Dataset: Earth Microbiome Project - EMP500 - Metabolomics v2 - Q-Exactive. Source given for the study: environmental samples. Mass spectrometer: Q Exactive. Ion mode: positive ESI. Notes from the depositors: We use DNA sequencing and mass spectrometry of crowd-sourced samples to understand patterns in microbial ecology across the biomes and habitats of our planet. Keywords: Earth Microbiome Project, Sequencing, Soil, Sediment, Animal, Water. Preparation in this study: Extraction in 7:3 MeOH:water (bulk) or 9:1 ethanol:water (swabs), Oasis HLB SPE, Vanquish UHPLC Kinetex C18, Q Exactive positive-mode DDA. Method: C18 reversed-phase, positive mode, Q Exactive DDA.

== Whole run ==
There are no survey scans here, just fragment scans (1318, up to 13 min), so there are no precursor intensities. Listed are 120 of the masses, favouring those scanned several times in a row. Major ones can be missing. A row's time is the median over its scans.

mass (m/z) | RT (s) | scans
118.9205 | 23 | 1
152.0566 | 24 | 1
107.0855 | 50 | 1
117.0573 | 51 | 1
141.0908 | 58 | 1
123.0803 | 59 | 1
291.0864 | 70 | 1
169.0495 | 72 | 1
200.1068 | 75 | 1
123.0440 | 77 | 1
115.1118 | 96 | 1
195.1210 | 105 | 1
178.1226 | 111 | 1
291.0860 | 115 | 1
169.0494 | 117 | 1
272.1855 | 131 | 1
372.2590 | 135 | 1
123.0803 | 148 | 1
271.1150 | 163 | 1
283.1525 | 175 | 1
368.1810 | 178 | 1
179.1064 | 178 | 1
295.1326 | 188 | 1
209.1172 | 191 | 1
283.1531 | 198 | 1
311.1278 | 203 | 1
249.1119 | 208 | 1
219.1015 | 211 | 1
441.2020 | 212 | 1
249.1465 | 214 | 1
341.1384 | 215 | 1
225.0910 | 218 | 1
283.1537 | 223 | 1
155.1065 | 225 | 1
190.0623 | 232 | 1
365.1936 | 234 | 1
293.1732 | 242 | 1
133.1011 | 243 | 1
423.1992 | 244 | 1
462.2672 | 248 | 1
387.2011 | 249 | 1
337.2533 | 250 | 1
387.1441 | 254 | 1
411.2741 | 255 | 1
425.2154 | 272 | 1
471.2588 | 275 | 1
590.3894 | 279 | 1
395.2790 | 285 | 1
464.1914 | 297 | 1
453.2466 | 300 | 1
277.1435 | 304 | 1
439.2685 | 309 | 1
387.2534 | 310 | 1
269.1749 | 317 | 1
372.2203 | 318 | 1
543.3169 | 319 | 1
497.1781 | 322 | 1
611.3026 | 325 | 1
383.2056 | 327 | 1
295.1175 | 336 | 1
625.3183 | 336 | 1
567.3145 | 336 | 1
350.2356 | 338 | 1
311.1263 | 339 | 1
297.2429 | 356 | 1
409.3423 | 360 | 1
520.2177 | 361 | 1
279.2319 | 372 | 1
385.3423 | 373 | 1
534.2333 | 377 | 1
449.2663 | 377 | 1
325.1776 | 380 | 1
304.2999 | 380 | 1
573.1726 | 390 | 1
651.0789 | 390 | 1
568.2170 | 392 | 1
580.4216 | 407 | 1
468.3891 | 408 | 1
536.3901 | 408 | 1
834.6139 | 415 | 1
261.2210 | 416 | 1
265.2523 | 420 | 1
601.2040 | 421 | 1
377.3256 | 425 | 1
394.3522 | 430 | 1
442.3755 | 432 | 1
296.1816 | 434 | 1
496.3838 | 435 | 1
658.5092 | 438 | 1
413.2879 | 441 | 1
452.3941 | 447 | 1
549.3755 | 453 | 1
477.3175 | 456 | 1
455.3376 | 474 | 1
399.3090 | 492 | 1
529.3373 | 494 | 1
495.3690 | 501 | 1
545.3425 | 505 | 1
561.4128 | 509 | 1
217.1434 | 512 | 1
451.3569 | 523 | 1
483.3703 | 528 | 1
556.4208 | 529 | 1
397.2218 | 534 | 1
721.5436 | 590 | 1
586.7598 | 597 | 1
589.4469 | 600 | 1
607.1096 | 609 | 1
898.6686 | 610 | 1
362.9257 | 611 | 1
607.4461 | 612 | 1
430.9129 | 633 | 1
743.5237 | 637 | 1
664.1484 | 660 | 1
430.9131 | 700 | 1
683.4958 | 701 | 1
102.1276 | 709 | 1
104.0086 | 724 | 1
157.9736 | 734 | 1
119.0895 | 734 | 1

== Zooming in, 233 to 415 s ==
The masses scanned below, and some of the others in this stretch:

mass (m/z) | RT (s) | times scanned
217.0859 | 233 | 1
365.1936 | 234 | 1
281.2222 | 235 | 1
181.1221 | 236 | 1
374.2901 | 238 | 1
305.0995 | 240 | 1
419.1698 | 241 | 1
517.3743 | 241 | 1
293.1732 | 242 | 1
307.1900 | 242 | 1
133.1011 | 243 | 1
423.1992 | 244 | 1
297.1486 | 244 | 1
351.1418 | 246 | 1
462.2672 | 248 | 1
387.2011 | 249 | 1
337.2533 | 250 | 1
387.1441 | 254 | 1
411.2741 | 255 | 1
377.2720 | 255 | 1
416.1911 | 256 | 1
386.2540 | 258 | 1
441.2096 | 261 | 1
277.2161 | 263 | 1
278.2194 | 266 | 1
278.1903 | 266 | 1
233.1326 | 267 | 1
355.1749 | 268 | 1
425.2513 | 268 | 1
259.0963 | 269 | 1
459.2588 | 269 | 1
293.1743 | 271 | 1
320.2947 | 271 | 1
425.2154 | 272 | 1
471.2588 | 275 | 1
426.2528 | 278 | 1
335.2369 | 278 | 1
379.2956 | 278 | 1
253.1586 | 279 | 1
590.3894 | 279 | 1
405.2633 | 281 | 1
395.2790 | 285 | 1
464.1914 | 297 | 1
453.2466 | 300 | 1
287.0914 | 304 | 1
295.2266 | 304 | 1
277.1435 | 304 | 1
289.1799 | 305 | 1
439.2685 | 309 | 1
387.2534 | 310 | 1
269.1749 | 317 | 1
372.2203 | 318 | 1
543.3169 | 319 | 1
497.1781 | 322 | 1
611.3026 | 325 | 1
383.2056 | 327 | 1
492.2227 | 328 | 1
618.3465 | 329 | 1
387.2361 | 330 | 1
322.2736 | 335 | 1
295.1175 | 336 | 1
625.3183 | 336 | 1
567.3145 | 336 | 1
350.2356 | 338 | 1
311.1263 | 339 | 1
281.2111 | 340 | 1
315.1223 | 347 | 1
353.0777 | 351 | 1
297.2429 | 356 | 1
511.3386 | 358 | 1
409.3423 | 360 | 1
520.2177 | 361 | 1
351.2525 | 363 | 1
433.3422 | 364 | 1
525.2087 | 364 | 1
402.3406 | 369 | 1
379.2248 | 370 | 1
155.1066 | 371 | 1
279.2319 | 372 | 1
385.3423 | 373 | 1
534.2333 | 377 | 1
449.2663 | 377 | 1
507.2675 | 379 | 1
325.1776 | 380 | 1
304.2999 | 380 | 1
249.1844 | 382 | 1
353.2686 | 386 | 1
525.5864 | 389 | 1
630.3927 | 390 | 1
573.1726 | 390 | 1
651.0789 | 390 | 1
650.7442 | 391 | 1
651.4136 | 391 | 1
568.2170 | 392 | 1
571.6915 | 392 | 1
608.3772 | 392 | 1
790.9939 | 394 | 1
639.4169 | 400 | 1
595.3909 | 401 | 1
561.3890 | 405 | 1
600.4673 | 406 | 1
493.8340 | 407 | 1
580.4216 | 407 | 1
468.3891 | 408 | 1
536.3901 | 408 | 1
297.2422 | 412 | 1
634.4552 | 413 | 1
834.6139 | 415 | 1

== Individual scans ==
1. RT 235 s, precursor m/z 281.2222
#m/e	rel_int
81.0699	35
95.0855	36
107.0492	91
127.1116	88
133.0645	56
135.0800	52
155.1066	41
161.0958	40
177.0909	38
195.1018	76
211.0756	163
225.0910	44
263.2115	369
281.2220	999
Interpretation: C16H29N2O2+; most likely C16H28N2O2 as [M+H]+. No structure assigned. Estimated probability 0.76.
Assigned peaks: 81.0699 C6H9+; 95.0855 C7H11+; 107.0492 C7H7O+; 127.1116 C8H15O+; 133.0645 C9H9O+; 135.0800 C9H11O+; 155.1066 C9H15O2+; 263.2115 C16H27N2O+; 281.2220 C16H29N2O2+ (precursor)

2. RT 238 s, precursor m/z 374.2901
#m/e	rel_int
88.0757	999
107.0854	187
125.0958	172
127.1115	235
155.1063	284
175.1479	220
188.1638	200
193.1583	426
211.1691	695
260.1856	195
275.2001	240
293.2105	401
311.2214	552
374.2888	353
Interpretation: Ion formula probably C20H40NO5+. Estimated probability 0.59.
Assigned peaks: 88.0757 C4H10NO+; 107.0854 C8H11+; 125.0958 C8H13O+; 127.1115 C8H15O+; 155.1063 C9H15O2+; 175.1479 C13H19+; 188.1638 C10H22NO2+; 193.1583 C13H21O+; 211.1691 C13H23O2+; 260.1856 C13H26NO4+; 275.2001 C18H27O2+; 293.2105 C18H29O3+; 311.2214 C18H31O4+; 374.2888 C20H40NO5+ (precursor)

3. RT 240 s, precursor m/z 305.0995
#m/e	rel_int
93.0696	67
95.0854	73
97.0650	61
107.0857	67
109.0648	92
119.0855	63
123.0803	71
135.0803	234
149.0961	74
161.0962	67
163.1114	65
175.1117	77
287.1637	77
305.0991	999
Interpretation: The ion is C14H18NaO6+. Another ion of the same compound would help confirm this. Estimated probability 0.91.
Assigned peaks: 93.0696 C7H9+; 95.0854 C7H11+; 97.0650 C6H9O+; 107.0857 C8H11+; 109.0648 C7H9O+; 119.0855 C9H11+; 123.0803 C8H11O+; 135.0803 C9H11O+; 149.0961 C10H13O+; 161.0962 C11H13O+; 163.1114 C11H15O+; 175.1117 C12H15O+; 305.0991 C14H18NaO6+ (precursor)

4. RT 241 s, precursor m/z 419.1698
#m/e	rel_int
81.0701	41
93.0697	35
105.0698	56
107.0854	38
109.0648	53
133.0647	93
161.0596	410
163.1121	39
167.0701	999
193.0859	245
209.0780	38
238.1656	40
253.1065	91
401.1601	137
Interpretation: C22H27O8+; most likely C22H26O8 as [M+H]+. No structure assigned. Estimated probability 0.94.
Possible structures for C22H26O8 [M+H]+ (probability): 3,4-bis[(4-hydroxy-3,5-dimethoxyphenyl)methyl]oxolan-2-one, COc1cc(CC2COC(=O)C2Cc2cc(OC)c(O)c(OC)c2)cc(OC)c1O (in silico) (11%); none of these (89%)
Assigned peaks: 81.0701 C6H9+; 105.0698 C8H9+; 109.0648 C7H9O+; 133.0647 C9H9O+; 161.0596 C10H9O2+; 167.0701 C9H11O3+; 193.0859 C11H13O3+; 253.1065 C13H17O5+; 401.1601 C22H25O7+

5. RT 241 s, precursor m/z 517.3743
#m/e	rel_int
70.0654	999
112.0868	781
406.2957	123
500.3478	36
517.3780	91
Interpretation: Ranked ion formulas (unconfirmed): C29H49N4O4+, score 0.74. The first would be C29H48N4O4 as [M+H]+. Under C29H49N4O4+: assigned product ions: 406.2957 C24H40NO4+, 112.0868 C5H10N3+, 70.0654 C4H8N+. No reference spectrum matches.

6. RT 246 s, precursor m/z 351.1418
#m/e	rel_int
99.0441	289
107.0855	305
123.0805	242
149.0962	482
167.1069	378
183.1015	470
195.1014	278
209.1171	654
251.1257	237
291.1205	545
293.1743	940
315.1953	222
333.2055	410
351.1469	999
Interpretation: C16H24NaO7+; most likely C16H24O7 as [M+Na]+. No structure assigned. Estimated probability 0.80.
Assigned peaks: 99.0441 C5H7O2+; 107.0855 C8H11+; 123.0805 C8H11O+; 149.0962 C10H13O+; 167.1069 C10H15O2+; 183.1015 C10H15O3+; 195.1014 C11H15O3+; 209.1171 C12H17O3+; 251.1257 C12H20NaO4+; 291.1205 C14H20NaO5+

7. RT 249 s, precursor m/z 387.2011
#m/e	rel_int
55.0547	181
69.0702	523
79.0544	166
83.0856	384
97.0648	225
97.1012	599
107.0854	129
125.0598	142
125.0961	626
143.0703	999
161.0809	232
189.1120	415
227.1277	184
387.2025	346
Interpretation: The ion is C19H31O8+. Estimated probability 0.96.
Assigned peaks: 55.0547 C4H7+; 69.0702 C5H9+; 79.0544 C6H7+; 83.0856 C6H11+; 97.0648 C6H9O+; 97.1012 C7H13+; 107.0854 C8H11+; 125.0598 C7H9O2+; 125.0961 C8H13O+; 143.0703 C7H11O3+; 161.0809 C7H13O4+; 189.1120 C9H17O4+; 227.1277 C12H19O4+; 387.2025 C19H31O8+ (precursor)

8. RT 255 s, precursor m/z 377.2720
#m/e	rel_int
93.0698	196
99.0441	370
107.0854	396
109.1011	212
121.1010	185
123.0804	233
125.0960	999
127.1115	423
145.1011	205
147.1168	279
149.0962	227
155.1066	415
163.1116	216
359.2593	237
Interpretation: Level 4: C20H40O4S | [M+H]+.
Assigned peaks: 93.0698 C7H9+; 99.0441 C5H7O2+; 107.0854 C8H11+; 109.1011 C8H13+; 121.1010 C9H13+; 123.0804 C8H11O+; 125.0960 C8H13O+; 127.1115 C8H15O+; 145.1011 C11H13+; 147.1168 C11H15+; 149.0962 C10H13O+; 155.1066 C9H15O2+; 163.1116 C11H15O+

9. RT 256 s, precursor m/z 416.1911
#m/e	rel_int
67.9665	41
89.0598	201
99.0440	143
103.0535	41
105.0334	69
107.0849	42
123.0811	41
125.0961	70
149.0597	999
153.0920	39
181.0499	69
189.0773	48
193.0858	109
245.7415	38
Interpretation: C19H30NO9+; most likely C19H26O9 as [M+NH4]+. No structure assigned. Estimated probability 0.94.
Possible structures for C19H26O9 [M+NH4]+ (probability): O=C(CCC(=O)OCCOCCOC(=O)c1ccccc1)OCCOCCO (in silico) (21%); none of these (79%)
Assigned peaks: 89.0598 C4H9O2+; 99.0440 C5H7O2+; 103.0535 C8H7+; 105.0334 C7H5O+; 107.0849 C8H11+; 123.0811 C8H11O+; 125.0961 C8H13O+; 149.0597 C9H9O2+; 181.0499 C9H9O4+; 193.0858 C11H13O3+

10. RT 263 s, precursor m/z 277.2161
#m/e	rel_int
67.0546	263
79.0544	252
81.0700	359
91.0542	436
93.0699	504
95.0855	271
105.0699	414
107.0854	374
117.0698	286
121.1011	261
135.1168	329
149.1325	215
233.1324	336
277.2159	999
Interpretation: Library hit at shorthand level: FA 18:3;O | C18H30O3 | [M+H-H2O]+. Only the carbons, unsaturation and extra oxygens of the chain are known.
Assigned peaks: 67.0546 C5H7+; 79.0544 C6H7+; 81.0700 C6H9+; 91.0542 C7H7+; 93.0699 C7H9+; 95.0855 C7H11+; 105.0699 C8H9+; 107.0854 C8H11+; 117.0698 C9H9+; 121.1011 C9H13+; 135.1168 C10H15+; 149.1325 C11H17+; 277.2159 C18H29O2+ (precursor)

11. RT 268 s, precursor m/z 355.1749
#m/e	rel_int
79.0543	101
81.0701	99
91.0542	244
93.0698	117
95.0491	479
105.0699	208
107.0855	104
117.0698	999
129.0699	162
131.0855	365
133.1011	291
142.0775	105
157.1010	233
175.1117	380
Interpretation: C18H27O7+; most likely C18H26O7 as [M+H]+. No structure assigned. Estimated probability 0.96.
Assigned peaks: 79.0543 C6H7+; 81.0701 C6H9+; 91.0542 C7H7+; 93.0698 C7H9+; 95.0491 C6H7O+; 105.0699 C8H9+; 107.0855 C8H11+; 117.0698 C9H9+; 129.0699 C10H9+; 131.0855 C10H11+; 133.1011 C10H13+; 142.0775 C11H10+•; 157.1010 C12H13+; 175.1117 C12H15O+

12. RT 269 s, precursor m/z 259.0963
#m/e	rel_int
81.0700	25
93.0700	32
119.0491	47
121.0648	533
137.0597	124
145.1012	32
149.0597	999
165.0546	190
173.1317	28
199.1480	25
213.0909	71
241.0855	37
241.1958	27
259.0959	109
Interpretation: The ion is C15H15O4+. Estimated probability 1.00. Likely class: Stilbenes.
Assigned peaks: 119.0491 C8H7O+; 121.0648 C8H9O+; 137.0597 C8H9O2+; 149.0597 C9H9O2+; 165.0546 C9H9O3+; 213.0909 C14H13O2+; 259.0959 C15H15O4+ (precursor)

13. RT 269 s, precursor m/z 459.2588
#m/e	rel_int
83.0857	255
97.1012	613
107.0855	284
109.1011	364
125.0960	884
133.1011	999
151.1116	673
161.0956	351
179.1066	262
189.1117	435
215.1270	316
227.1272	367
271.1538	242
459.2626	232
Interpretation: Ion formula probably C23H39O9+. Estimated probability 0.83.
Assigned peaks: 83.0857 C6H11+; 97.1012 C7H13+; 107.0855 C8H11+; 109.1011 C8H13+; 125.0960 C8H13O+; 133.1011 C10H13+; 151.1116 C10H15O+; 161.0956 C11H13O+; 179.1066 C11H15O2+; 189.1117 C9H17O4+; 215.1270 C11H19O4+; 227.1272 C12H19O4+; 271.1538 C14H23O5+; 459.2626 C23H39O9+ (precursor)

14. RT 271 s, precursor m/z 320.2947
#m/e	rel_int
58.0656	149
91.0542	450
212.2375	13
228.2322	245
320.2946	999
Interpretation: C21H38NO+; most likely C21H38NO as [M]+. No structure assigned. Estimated probability 0.95.
Possible structures for C21H38NO [M]+ (probability): benzyl-(12-hydroxydodecyl)-dimethylazanium, C[N+](C)(CCCCCCCCCCCCO)Cc1ccccc1 (48%); benzyl-(2-hydroxydodecyl)-dimethylazanium, CCCCCCCCCCC(O)C[N+](C)(C)Cc1ccccc1 (12%); benzyl-(11-hydroxydodecyl)-dimethylazanium, CC(O)CCCCCCCCCC[N+](C)(C)Cc1ccccc1 (10%); none of these (30%)
Assigned peaks: 58.0656 C3H8N+; 91.0542 C7H7+; 228.2322 C14H30NO+; 320.2946 C21H38NO+ (precursor)

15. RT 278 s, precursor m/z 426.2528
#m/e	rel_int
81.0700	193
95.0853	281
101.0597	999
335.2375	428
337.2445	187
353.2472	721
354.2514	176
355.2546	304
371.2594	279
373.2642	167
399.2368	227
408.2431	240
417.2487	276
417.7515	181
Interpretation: Neutral losses: H2O to 408.2431. Small ions: 101.0597 C5H9O2+, 95.0853 C7H11+, 81.0700 C6H9+. No confident formula. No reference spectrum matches.

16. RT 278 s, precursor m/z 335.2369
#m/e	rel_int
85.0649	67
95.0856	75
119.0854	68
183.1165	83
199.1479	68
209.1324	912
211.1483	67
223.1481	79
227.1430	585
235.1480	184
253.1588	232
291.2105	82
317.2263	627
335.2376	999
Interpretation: Ion formula probably C24H31O+. May be an in-source fragment. Estimated probability 0.85.
Assigned peaks: 85.0649 C5H9O+; 95.0856 C7H11+; 119.0854 C9H11+; 183.1165 C14H15+; 199.1479 C15H19+; 209.1324 C16H17+; 211.1483 C16H19+; 223.1481 C17H19+; 227.1430 C16H19O+; 235.1480 C18H19+; 253.1588 C18H21O+; 291.2105 C22H27+; 317.2263 C24H29+; 335.2376 C24H31O+ (precursor)

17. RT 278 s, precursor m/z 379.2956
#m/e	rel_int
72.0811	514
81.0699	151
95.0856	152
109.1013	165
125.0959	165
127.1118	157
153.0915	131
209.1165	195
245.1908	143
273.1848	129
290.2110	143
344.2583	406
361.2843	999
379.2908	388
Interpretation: Ion formula probably C22H39N2O3+. Estimated probability 0.88.
Assigned peaks: 72.0811 C4H10N+; 81.0699 C6H9+; 95.0856 C7H11+; 109.1013 C8H13+; 125.0959 C8H13O+; 127.1118 C8H15O+; 153.0915 C9H13O2+; 209.1165 C12H17O3+; 245.1908 C17H25O+; 290.2110 C18H28NO2+; 344.2583 C22H34NO2+; 361.2843 C22H37N2O2+; 379.2908 C22H39N2O3+ (precursor)

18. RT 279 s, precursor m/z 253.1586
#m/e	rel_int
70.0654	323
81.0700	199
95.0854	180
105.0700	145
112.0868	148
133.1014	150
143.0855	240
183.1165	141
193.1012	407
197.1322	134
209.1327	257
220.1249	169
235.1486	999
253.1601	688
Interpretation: Neutral losses: H2O to 235.1486. Small ions: 143.0855 C11H11+, 133.1014 C10H13+, 105.0700 C8H9+, 95.0854 C7H11+, 81.0700 C6H9+. No confident formula. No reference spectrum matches.

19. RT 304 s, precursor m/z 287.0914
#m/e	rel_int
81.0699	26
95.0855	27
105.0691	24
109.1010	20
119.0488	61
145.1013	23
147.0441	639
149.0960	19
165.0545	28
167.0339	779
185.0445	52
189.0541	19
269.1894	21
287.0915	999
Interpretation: Likely Sakuranetin, COc1cc(O)c2c(c1)OC(c1ccc(O)cc1)CC2=O (C16H14O5, [M+H]+). Estimated probability 0.72.
Possible structures for C16H14O5 [M+H]+ (probability): Sakuranetin, COc1cc(O)c2c(c1)OC(c1ccc(O)cc1)CC2=O (72%); none of these (28%)
Assigned peaks: 119.0488 C8H7O+; 147.0441 C9H7O2+; 167.0339 C8H7O4+; 185.0445 C8H9O5+; 287.0915 C16H15O5+ (precursor)

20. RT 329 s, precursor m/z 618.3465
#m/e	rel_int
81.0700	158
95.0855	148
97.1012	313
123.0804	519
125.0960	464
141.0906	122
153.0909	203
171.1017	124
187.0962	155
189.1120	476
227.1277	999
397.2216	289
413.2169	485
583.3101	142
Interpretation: Neutral losses: H2O + NH3 to 583.3101. Small ions: 171.1017 C9H15O3+, 153.0909 C9H13O2+, 141.0906 C8H13O2+, 125.0960 C8H13O+, 123.0804 C8H11O+, 97.1012 C7H13+, 95.0855 C7H11+, 81.0700 C6H9+. Ranked ion formulas (unconfirmed): C30H52NO12+, score 0.19. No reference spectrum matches.

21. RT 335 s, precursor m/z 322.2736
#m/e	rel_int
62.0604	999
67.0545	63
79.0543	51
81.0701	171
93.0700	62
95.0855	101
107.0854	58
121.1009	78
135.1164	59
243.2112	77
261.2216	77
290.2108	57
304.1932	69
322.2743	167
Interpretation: NAE 18:3, C20H35NO2, [M+H]+; N-acylethanolamine by its class-specific fragments. Double-bond position and branching are not determined.
Assigned peaks: 62.0604 C2H8NO+; 67.0545 C5H7+; 79.0543 C6H7+; 81.0701 C6H9+; 93.0700 C7H9+; 95.0855 C7H11+; 107.0854 C8H11+; 121.1009 C9H13+; 135.1164 C10H15+; 243.2112 C18H27+; 261.2216 C18H29O+; 322.2743 C20H36NO2+ (precursor)

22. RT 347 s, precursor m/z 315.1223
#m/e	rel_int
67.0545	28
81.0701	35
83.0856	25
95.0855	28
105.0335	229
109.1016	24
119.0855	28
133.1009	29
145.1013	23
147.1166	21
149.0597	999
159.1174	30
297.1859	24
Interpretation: Likely Diethylene glycol dibenzoate, O=C(OCCOCCOC(=O)c1ccccc1)c1ccccc1 (C18H18O5, [M+H]+). Estimated probability 0.80.
Possible structures for C18H18O5 [M+H]+ (probability): Diethylene glycol dibenzoate, O=C(OCCOCCOC(=O)c1ccccc1)c1ccccc1 (80%); none of these (20%)
Assigned peaks: 105.0335 C7H5O+ benzoyl; 149.0597 C9H9O2+

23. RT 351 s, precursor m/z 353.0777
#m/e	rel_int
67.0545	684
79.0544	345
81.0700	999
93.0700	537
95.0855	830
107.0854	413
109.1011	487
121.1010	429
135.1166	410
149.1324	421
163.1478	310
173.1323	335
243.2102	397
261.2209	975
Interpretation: Comes out with scan 22, and together they fit one molecule, C18H18O5, as [M+H]+ there and [M+K]+ here. Without that clue: Small ions: 173.1323 C13H17+, 149.1324 C11H17+, 135.1166 C10H15+, 121.1010 C9H13+, 109.1011 C8H13+, 107.0854 C8H11+, 95.0855 C7H11+, 93.0700 C7H9+, 81.0700 C6H9+, 79.0544 C6H7+, 67.0545 C5H7+. No confident formula. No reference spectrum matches.

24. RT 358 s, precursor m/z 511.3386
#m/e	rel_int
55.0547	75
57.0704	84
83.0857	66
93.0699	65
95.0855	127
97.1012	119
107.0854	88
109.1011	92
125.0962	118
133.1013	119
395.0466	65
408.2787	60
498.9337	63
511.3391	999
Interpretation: Ion formula probably C30H48NaO5+. Another ion of the same compound would help confirm this. Estimated probability 0.77.
Assigned peaks: 55.0547 C4H7+; 57.0704 C4H9+; 83.0857 C6H11+; 93.0699 C7H9+; 95.0855 C7H11+; 97.1012 C7H13+; 107.0854 C8H11+; 109.1011 C8H13+; 125.0962 C8H13O+; 133.1013 C10H13+; 511.3391 C30H48NaO5+ (precursor)

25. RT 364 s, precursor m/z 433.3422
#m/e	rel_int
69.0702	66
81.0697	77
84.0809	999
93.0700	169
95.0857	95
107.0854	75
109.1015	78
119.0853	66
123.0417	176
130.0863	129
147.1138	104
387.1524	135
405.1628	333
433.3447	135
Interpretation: A weak lead: FA 20:4 amide of lysine, C26H44N2O3, [M+H]+. Estimated probability 0.64.
Assigned peaks: 69.0702 C5H9+; 81.0697 C6H9+; 84.0809 C5H10N+; 93.0700 C7H9+; 95.0857 C7H11+; 107.0854 C8H11+; 109.1015 C8H13+; 119.0853 C9H11+; 130.0863 C6H12NO2+; 433.3447 C26H45N2O3+ (precursor)

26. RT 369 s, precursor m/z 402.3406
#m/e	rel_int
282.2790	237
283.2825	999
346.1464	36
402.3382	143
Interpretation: The ion is C22H45N2O4+. The selected precursor is its M+1 isotope peak.

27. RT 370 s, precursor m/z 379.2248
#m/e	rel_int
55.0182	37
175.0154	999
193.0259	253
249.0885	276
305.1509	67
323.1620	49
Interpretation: Ranked ion formulas (unconfirmed): C18H36O6P+, score 0.24. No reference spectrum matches.

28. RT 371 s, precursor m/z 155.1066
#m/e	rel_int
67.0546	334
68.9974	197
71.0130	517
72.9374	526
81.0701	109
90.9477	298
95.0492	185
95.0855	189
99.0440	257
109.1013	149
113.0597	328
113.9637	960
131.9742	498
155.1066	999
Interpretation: C9H15O2+; most likely C9H14O2 as [M+H]+. No structure assigned. Estimated probability 0.74.
Assigned peaks: 67.0546 C5H7+; 68.9974 C3HO2+; 71.0130 C3H3O2+; 81.0701 C6H9+; 95.0492 C6H7O+; 95.0855 C7H11+; 99.0440 C5H7O2+; 109.1013 C8H13+; 113.0597 C6H9O2+; 155.1066 C9H15O2+ (precursor)

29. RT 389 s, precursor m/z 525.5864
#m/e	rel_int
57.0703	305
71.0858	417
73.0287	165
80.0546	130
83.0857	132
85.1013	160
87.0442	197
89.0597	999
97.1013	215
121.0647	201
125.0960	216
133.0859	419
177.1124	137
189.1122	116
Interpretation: Small ions: 133.0859 C6H13O3+, 125.0960 C8H13O+, 121.0647 C8H9O+, 97.1013 C7H13+, 89.0597 C4H9O2+, 87.0442 C4H7O2+, 85.1013 C6H13+, 83.0857 C6H11+, 73.0287 C3H5O2+, 71.0858 C5H11+, 57.0703 C4H9+. No confident formula. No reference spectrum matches.

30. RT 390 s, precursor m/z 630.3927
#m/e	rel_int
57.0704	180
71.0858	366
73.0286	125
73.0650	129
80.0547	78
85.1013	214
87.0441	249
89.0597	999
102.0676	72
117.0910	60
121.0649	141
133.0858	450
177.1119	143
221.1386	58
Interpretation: Small ions: 133.0858 C6H13O3+, 121.0649 C8H9O+, 117.0910 C6H13O2+, 89.0597 C4H9O2+, 87.0441 C4H7O2+, 85.1013 C6H13+, 73.0650 C4H9O+, 73.0286 C3H5O2+, 71.0858 C5H11+. No confident formula. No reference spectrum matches.

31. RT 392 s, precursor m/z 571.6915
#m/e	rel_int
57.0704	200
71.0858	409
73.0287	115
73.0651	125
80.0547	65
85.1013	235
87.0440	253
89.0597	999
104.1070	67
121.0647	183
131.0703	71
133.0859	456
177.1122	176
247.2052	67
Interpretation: Small ions: 133.0859 C6H13O3+, 131.0703 C6H11O3+, 121.0647 C8H9O+, 104.1070 C5H14NO+, 89.0597 C4H9O2+, 87.0440 C4H7O2+, 85.1013 C6H13+, 73.0651 C4H9O+, 73.0287 C3H5O2+, 71.0858 C5H11+, 57.0704 C4H9+. No confident formula. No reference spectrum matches.

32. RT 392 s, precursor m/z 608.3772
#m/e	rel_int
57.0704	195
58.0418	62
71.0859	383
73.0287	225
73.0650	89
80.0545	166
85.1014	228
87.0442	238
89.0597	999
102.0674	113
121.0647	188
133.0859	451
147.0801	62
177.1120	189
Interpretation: Small ions: 133.0859 C6H13O3+, 121.0647 C8H9O+, 89.0597 C4H9O2+, 87.0442 C4H7O2+, 85.1014 C6H13+, 73.0650 C4H9O+, 73.0287 C3H5O2+, 71.0859 C5H11+. Ranked ion formulas (unconfirmed): C31H55NNaO9+, score 0.09; C33H54NO9+, score 0.08. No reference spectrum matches.

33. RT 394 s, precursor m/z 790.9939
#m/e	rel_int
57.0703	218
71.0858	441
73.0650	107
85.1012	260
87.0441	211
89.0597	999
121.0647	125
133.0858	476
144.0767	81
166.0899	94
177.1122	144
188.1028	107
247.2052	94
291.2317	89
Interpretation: Small ions: 144.0767 C5H10N3O2+, 133.0858 C6H13O3+, 121.0647 C8H9O+, 89.0597 C4H9O2+, 87.0441 C4H7O2+, 85.1012 C6H13+, 73.0650 C4H9O+, 71.0858 C5H11+, 57.0703 C4H9+. No confident formula. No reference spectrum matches.

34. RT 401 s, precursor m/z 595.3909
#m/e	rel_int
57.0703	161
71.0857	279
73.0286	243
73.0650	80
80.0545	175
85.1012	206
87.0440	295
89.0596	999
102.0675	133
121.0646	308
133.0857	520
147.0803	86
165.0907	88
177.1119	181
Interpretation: Small ions: 133.0857 C6H13O3+, 121.0646 C8H9O+, 89.0596 C4H9O2+, 87.0440 C4H7O2+, 85.1012 C6H13+, 73.0650 C4H9O+, 73.0286 C3H5O2+, 71.0857 C5H11+, 57.0703 C4H9+. No confident formula. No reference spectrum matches.

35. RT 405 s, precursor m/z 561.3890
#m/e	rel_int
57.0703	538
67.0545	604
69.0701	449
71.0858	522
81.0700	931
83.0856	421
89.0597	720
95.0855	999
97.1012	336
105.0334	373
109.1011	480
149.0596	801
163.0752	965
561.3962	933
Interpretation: Small ions: 109.1011 C8H13+, 97.1012 C7H13+, 95.0855 C7H11+, 89.0597 C4H9O2+, 83.0856 C6H11+, 81.0700 C6H9+, 71.0858 C5H11+, 69.0701 C5H9+, 67.0545 C5H7+, 57.0703 C4H9+. No confident formula. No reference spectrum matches.

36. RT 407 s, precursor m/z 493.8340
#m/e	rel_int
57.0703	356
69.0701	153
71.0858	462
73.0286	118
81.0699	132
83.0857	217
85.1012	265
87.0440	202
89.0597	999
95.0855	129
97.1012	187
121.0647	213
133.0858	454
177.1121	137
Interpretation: Small ions: 133.0858 C6H13O3+, 121.0647 C8H9O+, 97.1012 C7H13+, 95.0855 C7H11+, 89.0597 C4H9O2+, 87.0440 C4H7O2+, 85.1012 C6H13+, 83.0857 C6H11+, 81.0699 C6H9+, 73.0286 C3H5O2+, 71.0858 C5H11+, 69.0701 C5H9+, 57.0703 C4H9+. No confident formula. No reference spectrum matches.

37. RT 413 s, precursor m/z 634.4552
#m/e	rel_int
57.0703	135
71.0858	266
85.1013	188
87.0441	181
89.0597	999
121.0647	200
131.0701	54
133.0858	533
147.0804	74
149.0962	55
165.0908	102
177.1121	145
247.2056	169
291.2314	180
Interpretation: Tentatively Nonoxynol-9, CCCCCCCCCc1ccc(OCCOCCOCCOCCOCCOCCOCCOCCOCCO)cc1 (C33H60O10, [M+NH4]+). Estimated probability 0.54.
Possible structures for C33H60O10 [M+NH4]+ (probability): Nonoxynol-9, CCCCCCCCCc1ccc(OCCOCCOCCOCCOCCOCCOCCOCCOCCO)cc1 (54%); CCCCCCC(C)(C)c1ccc(OCCOCCOCCOCCOCCOCCOCCOCCOCCO)cc1 (8%); CCC(C)CC(C)(CC)c1ccc(OCCOCCOCCOCCOCCOCCOCCOCCOCCO)cc1 (6%); CCC(C)CCC(CC)c1ccc(OCCOCCOCCOCCOCCOCCOCCOCCOCCO)cc1 (6%); none of these (26%)
Assigned peaks: 57.0703 C4H9+; 71.0858 C5H11+; 85.1013 C6H13+; 87.0441 C4H7O2+; 89.0597 C4H9O2+; 121.0647 C8H9O+; 131.0701 C6H11O3+; 133.0858 C6H13O3+; 147.0804 C10H11O+; 149.0962 C10H13O+; 165.0908 C10H13O2+; 177.1121 C8H17O4+; 247.2056 C17H27O+; 291.2314 C19H31O2+

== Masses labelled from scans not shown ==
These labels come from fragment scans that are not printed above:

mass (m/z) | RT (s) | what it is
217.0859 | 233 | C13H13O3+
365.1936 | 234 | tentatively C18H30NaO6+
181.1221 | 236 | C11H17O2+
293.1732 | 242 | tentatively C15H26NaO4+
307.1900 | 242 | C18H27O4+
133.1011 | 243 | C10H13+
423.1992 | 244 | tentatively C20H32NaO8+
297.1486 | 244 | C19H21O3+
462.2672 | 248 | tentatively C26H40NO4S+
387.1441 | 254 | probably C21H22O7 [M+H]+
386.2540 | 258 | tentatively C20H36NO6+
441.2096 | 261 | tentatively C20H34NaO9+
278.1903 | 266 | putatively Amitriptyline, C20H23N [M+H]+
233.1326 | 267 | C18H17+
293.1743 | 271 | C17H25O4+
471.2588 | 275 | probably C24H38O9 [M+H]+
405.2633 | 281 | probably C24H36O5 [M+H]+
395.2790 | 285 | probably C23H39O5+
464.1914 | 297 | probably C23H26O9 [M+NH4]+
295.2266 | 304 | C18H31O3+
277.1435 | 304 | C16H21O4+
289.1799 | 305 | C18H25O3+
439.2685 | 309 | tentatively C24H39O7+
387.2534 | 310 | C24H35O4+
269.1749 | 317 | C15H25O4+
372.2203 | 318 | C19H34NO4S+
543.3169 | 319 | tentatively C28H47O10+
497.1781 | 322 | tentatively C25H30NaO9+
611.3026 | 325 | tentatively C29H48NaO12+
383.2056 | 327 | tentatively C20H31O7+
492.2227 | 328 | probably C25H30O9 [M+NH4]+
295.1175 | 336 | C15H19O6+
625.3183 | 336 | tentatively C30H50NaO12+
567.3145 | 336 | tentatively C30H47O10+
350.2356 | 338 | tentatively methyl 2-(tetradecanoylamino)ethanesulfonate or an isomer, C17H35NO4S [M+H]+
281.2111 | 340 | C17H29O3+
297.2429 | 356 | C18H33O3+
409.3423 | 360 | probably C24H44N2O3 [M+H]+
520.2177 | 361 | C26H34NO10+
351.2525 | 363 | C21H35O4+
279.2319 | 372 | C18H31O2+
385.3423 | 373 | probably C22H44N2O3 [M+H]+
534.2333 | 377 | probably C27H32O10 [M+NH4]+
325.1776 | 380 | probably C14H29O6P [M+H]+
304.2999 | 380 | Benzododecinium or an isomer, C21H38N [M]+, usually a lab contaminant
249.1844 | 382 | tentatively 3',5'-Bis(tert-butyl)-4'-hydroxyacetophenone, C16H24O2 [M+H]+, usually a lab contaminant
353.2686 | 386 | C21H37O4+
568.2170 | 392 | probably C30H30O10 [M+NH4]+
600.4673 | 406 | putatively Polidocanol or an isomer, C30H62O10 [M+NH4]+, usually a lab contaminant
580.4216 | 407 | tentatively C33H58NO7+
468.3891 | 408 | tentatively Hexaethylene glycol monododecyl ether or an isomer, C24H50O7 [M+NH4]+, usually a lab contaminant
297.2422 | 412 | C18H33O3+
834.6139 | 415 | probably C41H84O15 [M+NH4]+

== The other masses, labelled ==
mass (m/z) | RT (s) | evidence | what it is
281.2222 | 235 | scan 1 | probably C16H28N2O2 [M+H]+
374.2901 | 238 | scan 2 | tentatively C20H40NO5+
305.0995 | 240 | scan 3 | probably C14H18NaO6+
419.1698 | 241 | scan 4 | probably C22H26O8 [M+H]+
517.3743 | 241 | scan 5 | not assigned
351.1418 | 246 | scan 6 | probably C16H24O7 [M+Na]+
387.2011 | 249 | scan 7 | C19H31O8+
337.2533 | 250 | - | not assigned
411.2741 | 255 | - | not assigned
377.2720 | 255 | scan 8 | probably C20H40O4S [M+H]+
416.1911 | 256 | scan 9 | probably C19H26O9 [M+NH4]+
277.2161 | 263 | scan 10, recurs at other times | putatively FA 18:3;O, C18H30O3 [M+H-H2O]+ (perhaps background, or a peak's tail)
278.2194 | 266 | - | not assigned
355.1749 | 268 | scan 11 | probably C18H26O7 [M+H]+
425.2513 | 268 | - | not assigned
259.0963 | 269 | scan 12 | C15H15O4+
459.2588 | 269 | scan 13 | tentatively C23H39O9+
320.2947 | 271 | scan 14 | probably C21H38NO [M]+
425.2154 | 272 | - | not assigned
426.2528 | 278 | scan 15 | not assigned
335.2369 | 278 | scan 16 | tentatively C24H31O+
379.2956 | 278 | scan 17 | tentatively C22H39N2O3+
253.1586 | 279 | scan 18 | not assigned
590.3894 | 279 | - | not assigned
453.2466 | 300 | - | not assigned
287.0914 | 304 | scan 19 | likely Sakuranetin, C16H14O5 [M+H]+
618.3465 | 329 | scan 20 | not assigned
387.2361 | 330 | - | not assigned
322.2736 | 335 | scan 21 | NAE 18:3, C20H35NO2 [M+H]+
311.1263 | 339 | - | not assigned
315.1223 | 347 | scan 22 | likely Diethylene glycol dibenzoate, C18H18O5 [M+H]+, usually a lab contaminant
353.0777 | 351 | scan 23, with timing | probably [M+K]+ of the molecule that gives 315.1223 (likely Diethylene glycol dibenzoate), usually a lab contaminant
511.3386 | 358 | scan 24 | tentatively C30H48NaO5+
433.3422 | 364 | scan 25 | tentatively FA 20:4 amide of lysine, C26H44N2O3 [M+H]+
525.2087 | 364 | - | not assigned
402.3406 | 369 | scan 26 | perhaps an isotope peak of C22H45N2O4+
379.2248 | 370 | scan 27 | not assigned
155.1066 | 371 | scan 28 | probably C9H14O2 [M+H]+
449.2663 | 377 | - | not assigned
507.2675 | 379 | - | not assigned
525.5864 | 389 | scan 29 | not assigned
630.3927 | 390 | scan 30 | not assigned
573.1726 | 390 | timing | probably [M+Na]+ of the molecule that gives 568.2170 (C30H30O10)
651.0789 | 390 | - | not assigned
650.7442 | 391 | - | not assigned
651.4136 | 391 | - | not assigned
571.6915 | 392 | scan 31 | not assigned
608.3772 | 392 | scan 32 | not assigned
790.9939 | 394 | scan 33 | not assigned
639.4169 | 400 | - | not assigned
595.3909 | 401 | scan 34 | not assigned
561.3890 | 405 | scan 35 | not assigned
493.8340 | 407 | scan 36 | not assigned
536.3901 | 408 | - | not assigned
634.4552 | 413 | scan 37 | tentatively Nonoxynol-9, C33H60O10 [M+NH4]+, usually a lab contaminant

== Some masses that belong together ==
- At 347 s, 2 masses probably come from one molecule, likely Diethylene glycol dibenzoate (C18H18O5), usually a lab contaminant: 315.1223 [M+H]+ and 353.0777 [M+K]+.
- At 392 s, 2 masses probably come from one molecule, C30H30O10: 568.2170 [M+NH4]+ and 573.1726 [M+Na]+.